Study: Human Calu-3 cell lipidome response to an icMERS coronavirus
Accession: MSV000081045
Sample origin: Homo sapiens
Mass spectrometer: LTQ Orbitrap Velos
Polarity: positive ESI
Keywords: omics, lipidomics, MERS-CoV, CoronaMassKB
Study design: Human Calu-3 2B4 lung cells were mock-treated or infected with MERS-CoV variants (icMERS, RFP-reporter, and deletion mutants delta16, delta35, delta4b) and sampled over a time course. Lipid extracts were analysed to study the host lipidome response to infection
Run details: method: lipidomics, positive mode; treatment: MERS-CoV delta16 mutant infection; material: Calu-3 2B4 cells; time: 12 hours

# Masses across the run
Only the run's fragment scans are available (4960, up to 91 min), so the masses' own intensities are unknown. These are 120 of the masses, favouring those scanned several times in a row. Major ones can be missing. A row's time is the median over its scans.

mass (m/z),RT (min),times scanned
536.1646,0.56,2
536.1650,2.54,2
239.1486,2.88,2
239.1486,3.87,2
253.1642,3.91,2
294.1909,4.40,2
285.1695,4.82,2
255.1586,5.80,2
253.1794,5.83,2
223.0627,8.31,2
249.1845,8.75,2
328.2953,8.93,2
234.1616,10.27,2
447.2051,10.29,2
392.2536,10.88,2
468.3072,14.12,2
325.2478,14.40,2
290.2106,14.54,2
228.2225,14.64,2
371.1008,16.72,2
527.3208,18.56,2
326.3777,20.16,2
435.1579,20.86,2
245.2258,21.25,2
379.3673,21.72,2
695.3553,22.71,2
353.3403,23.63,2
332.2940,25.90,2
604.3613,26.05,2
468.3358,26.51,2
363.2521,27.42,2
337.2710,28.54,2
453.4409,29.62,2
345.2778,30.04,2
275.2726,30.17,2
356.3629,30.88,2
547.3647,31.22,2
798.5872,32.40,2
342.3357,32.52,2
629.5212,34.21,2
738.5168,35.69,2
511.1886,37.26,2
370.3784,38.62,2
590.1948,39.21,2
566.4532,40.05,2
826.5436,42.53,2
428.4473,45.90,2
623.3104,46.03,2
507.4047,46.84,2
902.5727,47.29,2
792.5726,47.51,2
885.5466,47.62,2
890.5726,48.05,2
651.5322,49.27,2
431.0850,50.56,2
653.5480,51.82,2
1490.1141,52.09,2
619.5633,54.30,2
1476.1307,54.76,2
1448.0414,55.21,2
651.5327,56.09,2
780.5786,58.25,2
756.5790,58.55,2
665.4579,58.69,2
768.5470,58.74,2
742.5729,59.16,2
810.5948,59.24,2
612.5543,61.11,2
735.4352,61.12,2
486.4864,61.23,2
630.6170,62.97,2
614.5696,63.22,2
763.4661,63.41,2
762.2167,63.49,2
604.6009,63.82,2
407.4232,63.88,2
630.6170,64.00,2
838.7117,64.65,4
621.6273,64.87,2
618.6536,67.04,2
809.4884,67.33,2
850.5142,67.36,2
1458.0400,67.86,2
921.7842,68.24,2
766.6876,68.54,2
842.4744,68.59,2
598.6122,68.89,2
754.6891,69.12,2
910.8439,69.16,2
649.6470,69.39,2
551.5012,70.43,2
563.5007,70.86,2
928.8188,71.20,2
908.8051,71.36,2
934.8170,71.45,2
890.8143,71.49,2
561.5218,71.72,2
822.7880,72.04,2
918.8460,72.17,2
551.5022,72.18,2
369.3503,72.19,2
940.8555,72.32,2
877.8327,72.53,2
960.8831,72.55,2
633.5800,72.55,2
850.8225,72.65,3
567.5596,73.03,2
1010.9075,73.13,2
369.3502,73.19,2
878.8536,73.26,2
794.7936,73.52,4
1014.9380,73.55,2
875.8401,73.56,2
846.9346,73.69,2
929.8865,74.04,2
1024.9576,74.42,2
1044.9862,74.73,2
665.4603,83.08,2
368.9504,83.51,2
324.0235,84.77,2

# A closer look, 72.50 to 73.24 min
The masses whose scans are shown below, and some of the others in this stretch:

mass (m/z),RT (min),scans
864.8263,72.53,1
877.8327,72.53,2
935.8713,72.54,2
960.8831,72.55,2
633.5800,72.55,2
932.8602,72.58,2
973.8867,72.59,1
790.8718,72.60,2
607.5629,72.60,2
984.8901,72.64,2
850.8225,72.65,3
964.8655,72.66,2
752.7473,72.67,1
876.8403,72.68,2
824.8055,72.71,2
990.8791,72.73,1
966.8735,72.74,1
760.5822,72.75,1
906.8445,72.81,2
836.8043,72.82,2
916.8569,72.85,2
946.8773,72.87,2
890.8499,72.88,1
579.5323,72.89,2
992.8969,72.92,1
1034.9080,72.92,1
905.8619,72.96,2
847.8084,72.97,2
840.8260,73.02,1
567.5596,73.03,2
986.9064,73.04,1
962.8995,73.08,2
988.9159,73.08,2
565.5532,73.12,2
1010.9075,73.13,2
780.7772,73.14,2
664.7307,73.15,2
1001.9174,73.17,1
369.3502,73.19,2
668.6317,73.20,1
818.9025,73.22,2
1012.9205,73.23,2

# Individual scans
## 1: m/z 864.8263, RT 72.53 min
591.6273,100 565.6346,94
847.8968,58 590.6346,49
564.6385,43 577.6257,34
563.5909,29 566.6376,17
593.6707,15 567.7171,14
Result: Tentative composition C55H108NO5+. The selected precursor is its M+2 isotope peak.

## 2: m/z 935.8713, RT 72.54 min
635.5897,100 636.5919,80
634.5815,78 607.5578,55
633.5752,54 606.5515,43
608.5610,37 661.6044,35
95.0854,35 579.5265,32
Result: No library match. Formula: undetermined. Small ions: 95.0854 C7H11+.

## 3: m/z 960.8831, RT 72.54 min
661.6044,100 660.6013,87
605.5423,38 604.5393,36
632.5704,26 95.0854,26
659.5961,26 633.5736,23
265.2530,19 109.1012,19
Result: The ion is C61H116NO6+. The selected precursor is its M+2 isotope peak.

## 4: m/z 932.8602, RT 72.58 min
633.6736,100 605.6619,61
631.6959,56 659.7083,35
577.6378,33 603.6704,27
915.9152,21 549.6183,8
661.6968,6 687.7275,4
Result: The ion is C59H114NO6+. A better scan would help confirm this.

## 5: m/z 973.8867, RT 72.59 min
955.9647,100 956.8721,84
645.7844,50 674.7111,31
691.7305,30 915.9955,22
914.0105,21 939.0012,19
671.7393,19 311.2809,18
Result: The ion is C61H117N2O6+. Another ion of the same compound would help confirm this.

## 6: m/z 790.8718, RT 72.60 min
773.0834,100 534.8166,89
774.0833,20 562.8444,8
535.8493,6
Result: Tentative composition C54H112NO+. A better scan would help confirm this.

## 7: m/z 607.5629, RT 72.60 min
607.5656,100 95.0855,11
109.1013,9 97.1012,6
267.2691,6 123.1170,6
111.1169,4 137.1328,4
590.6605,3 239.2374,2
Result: The ion is C39H75O4+. Likely class: Glycerolipids.
Peaks:
  607.5656 C39H75O4+ (precursor)
  267.2691 C18H35O+
  239.2374 C16H31O+
  137.1328 C10H17+
  123.1170 C9H15+
  111.1169 C8H15+
  109.1013 C8H13+
  97.1012 C7H13+
  95.0855 C7H11+

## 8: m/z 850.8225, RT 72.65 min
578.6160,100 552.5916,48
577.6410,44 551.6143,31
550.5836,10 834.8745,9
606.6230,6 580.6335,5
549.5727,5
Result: Tentative composition C54H108NO5+. A better scan would help confirm this.

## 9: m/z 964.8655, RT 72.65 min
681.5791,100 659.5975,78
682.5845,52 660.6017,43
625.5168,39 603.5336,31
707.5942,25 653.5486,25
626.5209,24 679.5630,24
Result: Tentative composition C63H114NO5+. A better scan would help confirm this.

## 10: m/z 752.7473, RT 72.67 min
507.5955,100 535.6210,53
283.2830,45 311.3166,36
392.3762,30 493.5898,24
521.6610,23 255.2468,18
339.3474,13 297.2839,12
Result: Tentative composition C48H98NO4+. A better scan would help confirm this.

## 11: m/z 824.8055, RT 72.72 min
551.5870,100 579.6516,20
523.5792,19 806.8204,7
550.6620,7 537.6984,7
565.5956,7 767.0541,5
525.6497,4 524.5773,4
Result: Tentative composition C52H106NO5+. A better scan would help confirm this.

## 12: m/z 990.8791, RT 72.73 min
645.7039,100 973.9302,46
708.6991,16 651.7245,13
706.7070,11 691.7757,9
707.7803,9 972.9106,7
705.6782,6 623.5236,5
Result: Tentative composition C65H116NO5+. A better scan would help confirm this.

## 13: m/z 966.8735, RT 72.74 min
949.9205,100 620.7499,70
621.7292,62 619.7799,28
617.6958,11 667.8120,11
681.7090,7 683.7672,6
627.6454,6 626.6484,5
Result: Tentative composition C63H114NO5+. The selected precursor is its M+2 isotope peak.

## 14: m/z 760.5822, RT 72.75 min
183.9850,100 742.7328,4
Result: Tentative composition C42H83NO8P+. A better scan would help confirm this. Much of the strong signal is not assigned to this ion.

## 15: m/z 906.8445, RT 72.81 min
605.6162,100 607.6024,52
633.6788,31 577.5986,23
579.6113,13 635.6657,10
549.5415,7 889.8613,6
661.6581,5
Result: Tentative composition C57H112NO6+.

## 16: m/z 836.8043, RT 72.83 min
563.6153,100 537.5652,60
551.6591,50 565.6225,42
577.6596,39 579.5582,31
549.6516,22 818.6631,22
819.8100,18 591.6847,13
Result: Tentative composition C53H106NO5+.

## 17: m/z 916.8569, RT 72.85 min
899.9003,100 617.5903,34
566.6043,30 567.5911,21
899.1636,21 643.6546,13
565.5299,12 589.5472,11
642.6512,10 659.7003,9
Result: Tentative composition C59H112NO5+. The selected precursor is its M+2 isotope peak.

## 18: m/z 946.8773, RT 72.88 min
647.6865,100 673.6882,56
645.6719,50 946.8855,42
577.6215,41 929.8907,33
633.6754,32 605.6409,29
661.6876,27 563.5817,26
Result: Tentative composition C60H116NO6+.

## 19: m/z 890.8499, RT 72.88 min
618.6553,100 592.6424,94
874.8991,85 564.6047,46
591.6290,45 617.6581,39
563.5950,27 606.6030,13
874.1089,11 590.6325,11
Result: Tentative composition C57H112NO5+.

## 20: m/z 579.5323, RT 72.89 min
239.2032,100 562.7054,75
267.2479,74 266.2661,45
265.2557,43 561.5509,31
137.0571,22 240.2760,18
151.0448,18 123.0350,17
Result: The ion is C37H71O4+. A better scan would help confirm this.

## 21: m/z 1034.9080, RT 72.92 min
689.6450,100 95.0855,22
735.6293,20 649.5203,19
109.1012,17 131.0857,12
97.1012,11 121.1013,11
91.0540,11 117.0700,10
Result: Tentative composition C67H120NO6+.
Peaks:
  735.6293 C49H83O4+
  689.6450 C45H85O4+
  649.5203 C43H69O4+
  131.0857 C10H11+
  121.1013 C9H13+
  117.0700 C9H9+
  109.1012 C8H13+
  97.1012 C7H13+
  95.0855 C7H11+
  91.0540 C7H7+

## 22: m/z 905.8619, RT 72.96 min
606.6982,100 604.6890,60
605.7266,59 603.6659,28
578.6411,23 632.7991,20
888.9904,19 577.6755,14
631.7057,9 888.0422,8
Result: Tentative composition C57H113N2O5+. Another ion of the same compound would help confirm this.

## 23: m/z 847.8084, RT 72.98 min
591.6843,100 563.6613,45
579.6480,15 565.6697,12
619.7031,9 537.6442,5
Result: Tentative composition C55H107O5+. A better scan would help confirm this.

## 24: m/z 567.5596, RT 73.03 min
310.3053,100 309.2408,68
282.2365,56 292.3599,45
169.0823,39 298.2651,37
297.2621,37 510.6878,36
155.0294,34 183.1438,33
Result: Tentative composition C39H71N2+. A better scan would help confirm this.

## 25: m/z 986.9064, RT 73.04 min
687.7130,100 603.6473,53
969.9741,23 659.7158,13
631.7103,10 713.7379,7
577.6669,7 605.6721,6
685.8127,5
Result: The ion is C63H120NO6+. A better scan would help confirm this.

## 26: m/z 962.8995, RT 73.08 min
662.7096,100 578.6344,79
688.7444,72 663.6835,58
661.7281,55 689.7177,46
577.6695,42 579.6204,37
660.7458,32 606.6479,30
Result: Tentative composition C61H118NO6+. The selected precursor is its M+2 isotope peak.

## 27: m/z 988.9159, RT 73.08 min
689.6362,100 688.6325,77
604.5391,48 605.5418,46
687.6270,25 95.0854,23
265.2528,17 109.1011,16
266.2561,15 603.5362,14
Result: Tentative composition C63H120NO6+. The selected precursor is its M+2 isotope peak.

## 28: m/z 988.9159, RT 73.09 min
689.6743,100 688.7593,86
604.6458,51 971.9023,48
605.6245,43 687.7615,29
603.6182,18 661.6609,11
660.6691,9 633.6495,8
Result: Tentative composition C63H120NO6+. The selected precursor is its M+2 isotope peak.

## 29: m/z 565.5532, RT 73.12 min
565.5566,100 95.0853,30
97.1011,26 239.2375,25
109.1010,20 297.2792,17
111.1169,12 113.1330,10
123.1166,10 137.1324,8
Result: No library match. Formula candidates: C37H73O3+, score 0.83. The first would be C37H72O3 as [M+H]+. Assuming C37H73O3+: fragments: 297.2792 C19H37O2+, 239.2375 C16H31O+, 137.1324 C10H17+, 123.1166 C9H15+, 113.1330 C8H17+, 111.1169 C8H15+, 109.1010 C8H13+, 97.1011 C7H13+, 95.0853 C7H11+.

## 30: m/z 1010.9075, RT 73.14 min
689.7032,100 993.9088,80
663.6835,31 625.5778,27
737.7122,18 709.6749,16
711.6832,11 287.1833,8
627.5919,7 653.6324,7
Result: Tentative composition C65H120NO6+. Likely class: Glycerolipids.
Peaks:
  993.9088 C65H119NO5+•
  709.6749 C48H87NO2+•
  663.6835 C48H87+
  627.5919 C39H79O5+
  625.5778 C39H77O5+

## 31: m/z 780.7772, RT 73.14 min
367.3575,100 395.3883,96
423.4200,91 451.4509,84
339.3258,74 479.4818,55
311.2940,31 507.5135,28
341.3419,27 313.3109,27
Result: Tentative composition C50H102NO4+.
Peaks:
  507.5135 C34H67O2+
  479.4818 C32H63O2+
  451.4509 C30H59O2+
  423.4200 C28H55O2+
  395.3883 C26H51O2+
  367.3575 C24H47O2+
  341.3419 C22H45O2+
  339.3258 C22H43O2+
  313.3109 C20H41O2+
  311.2940 C20H39O2+

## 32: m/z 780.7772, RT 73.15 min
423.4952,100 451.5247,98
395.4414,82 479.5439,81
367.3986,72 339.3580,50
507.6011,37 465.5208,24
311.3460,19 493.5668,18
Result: Tentative composition C50H102NO4+. A better scan would help confirm this.

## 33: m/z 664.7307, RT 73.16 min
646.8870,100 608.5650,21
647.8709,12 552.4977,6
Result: Likely inorganic or metal-containing ion.

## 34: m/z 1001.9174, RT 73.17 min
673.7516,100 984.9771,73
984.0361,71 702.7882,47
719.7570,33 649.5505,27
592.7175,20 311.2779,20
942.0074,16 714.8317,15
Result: Tentative composition C63H121N2O6+. Another ion of the same compound would help confirm this.

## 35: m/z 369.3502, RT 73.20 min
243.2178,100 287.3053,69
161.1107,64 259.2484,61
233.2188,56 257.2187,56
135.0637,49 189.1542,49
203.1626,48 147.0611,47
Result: The ion is C27H45+. A better scan would help confirm this. Much of the strong signal is not assigned to this ion.

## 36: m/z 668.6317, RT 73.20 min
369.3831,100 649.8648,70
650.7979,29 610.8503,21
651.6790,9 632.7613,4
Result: The ion is C45H82NO2+. A better scan would help confirm this.

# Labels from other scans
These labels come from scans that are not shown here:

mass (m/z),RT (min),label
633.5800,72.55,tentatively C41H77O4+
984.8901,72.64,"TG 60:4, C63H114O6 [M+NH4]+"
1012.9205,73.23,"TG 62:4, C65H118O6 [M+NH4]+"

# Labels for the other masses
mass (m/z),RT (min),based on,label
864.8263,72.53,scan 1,perhaps an isotope peak of C55H108NO5+
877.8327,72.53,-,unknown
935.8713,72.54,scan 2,unknown
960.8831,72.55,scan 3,perhaps an isotope peak of C61H116NO6+
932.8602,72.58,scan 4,probably C59H114NO6+
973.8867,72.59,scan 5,probably C61H117N2O6+
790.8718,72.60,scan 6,tentatively C54H112NO+
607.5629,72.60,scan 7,C39H75O4+
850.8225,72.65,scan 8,tentatively C54H108NO5+
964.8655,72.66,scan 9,tentatively C63H114NO5+
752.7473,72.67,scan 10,tentatively C48H98NO4+
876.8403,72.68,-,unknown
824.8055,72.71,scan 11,tentatively C52H106NO5+
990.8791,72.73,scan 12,tentatively C65H116NO5+
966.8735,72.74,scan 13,perhaps an isotope peak of C63H114NO5+
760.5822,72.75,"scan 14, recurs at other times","tentatively C42H83NO8P+ (the spectrum may be mixed) (perhaps background, or a peak's tail)"
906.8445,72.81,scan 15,tentatively C57H112NO6+
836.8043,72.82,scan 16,tentatively C53H106NO5+
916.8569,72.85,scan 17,perhaps an isotope peak of C59H112NO5+
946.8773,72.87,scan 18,tentatively C60H116NO6+
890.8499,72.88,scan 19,tentatively C57H112NO5+
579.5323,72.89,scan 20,probably C37H71O4+
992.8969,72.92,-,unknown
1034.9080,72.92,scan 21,tentatively C67H120NO6+
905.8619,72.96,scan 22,tentatively C57H113N2O5+
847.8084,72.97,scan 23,tentatively C55H107O5+
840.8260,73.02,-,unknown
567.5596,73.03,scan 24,tentatively C39H71N2+
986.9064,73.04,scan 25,probably C63H120NO6+
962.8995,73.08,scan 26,perhaps an isotope peak of C61H118NO6+
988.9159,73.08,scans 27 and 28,perhaps an isotope peak of C63H120NO6+
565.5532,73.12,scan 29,unknown
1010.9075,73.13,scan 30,tentatively C65H120NO6+
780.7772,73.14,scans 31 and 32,tentatively C50H102NO4+
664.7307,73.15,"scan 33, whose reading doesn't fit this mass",unknown
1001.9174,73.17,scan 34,tentatively C63H121N2O6+
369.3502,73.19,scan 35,probably C27H45+ (the spectrum may be mixed)
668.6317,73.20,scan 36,probably C45H82NO2+
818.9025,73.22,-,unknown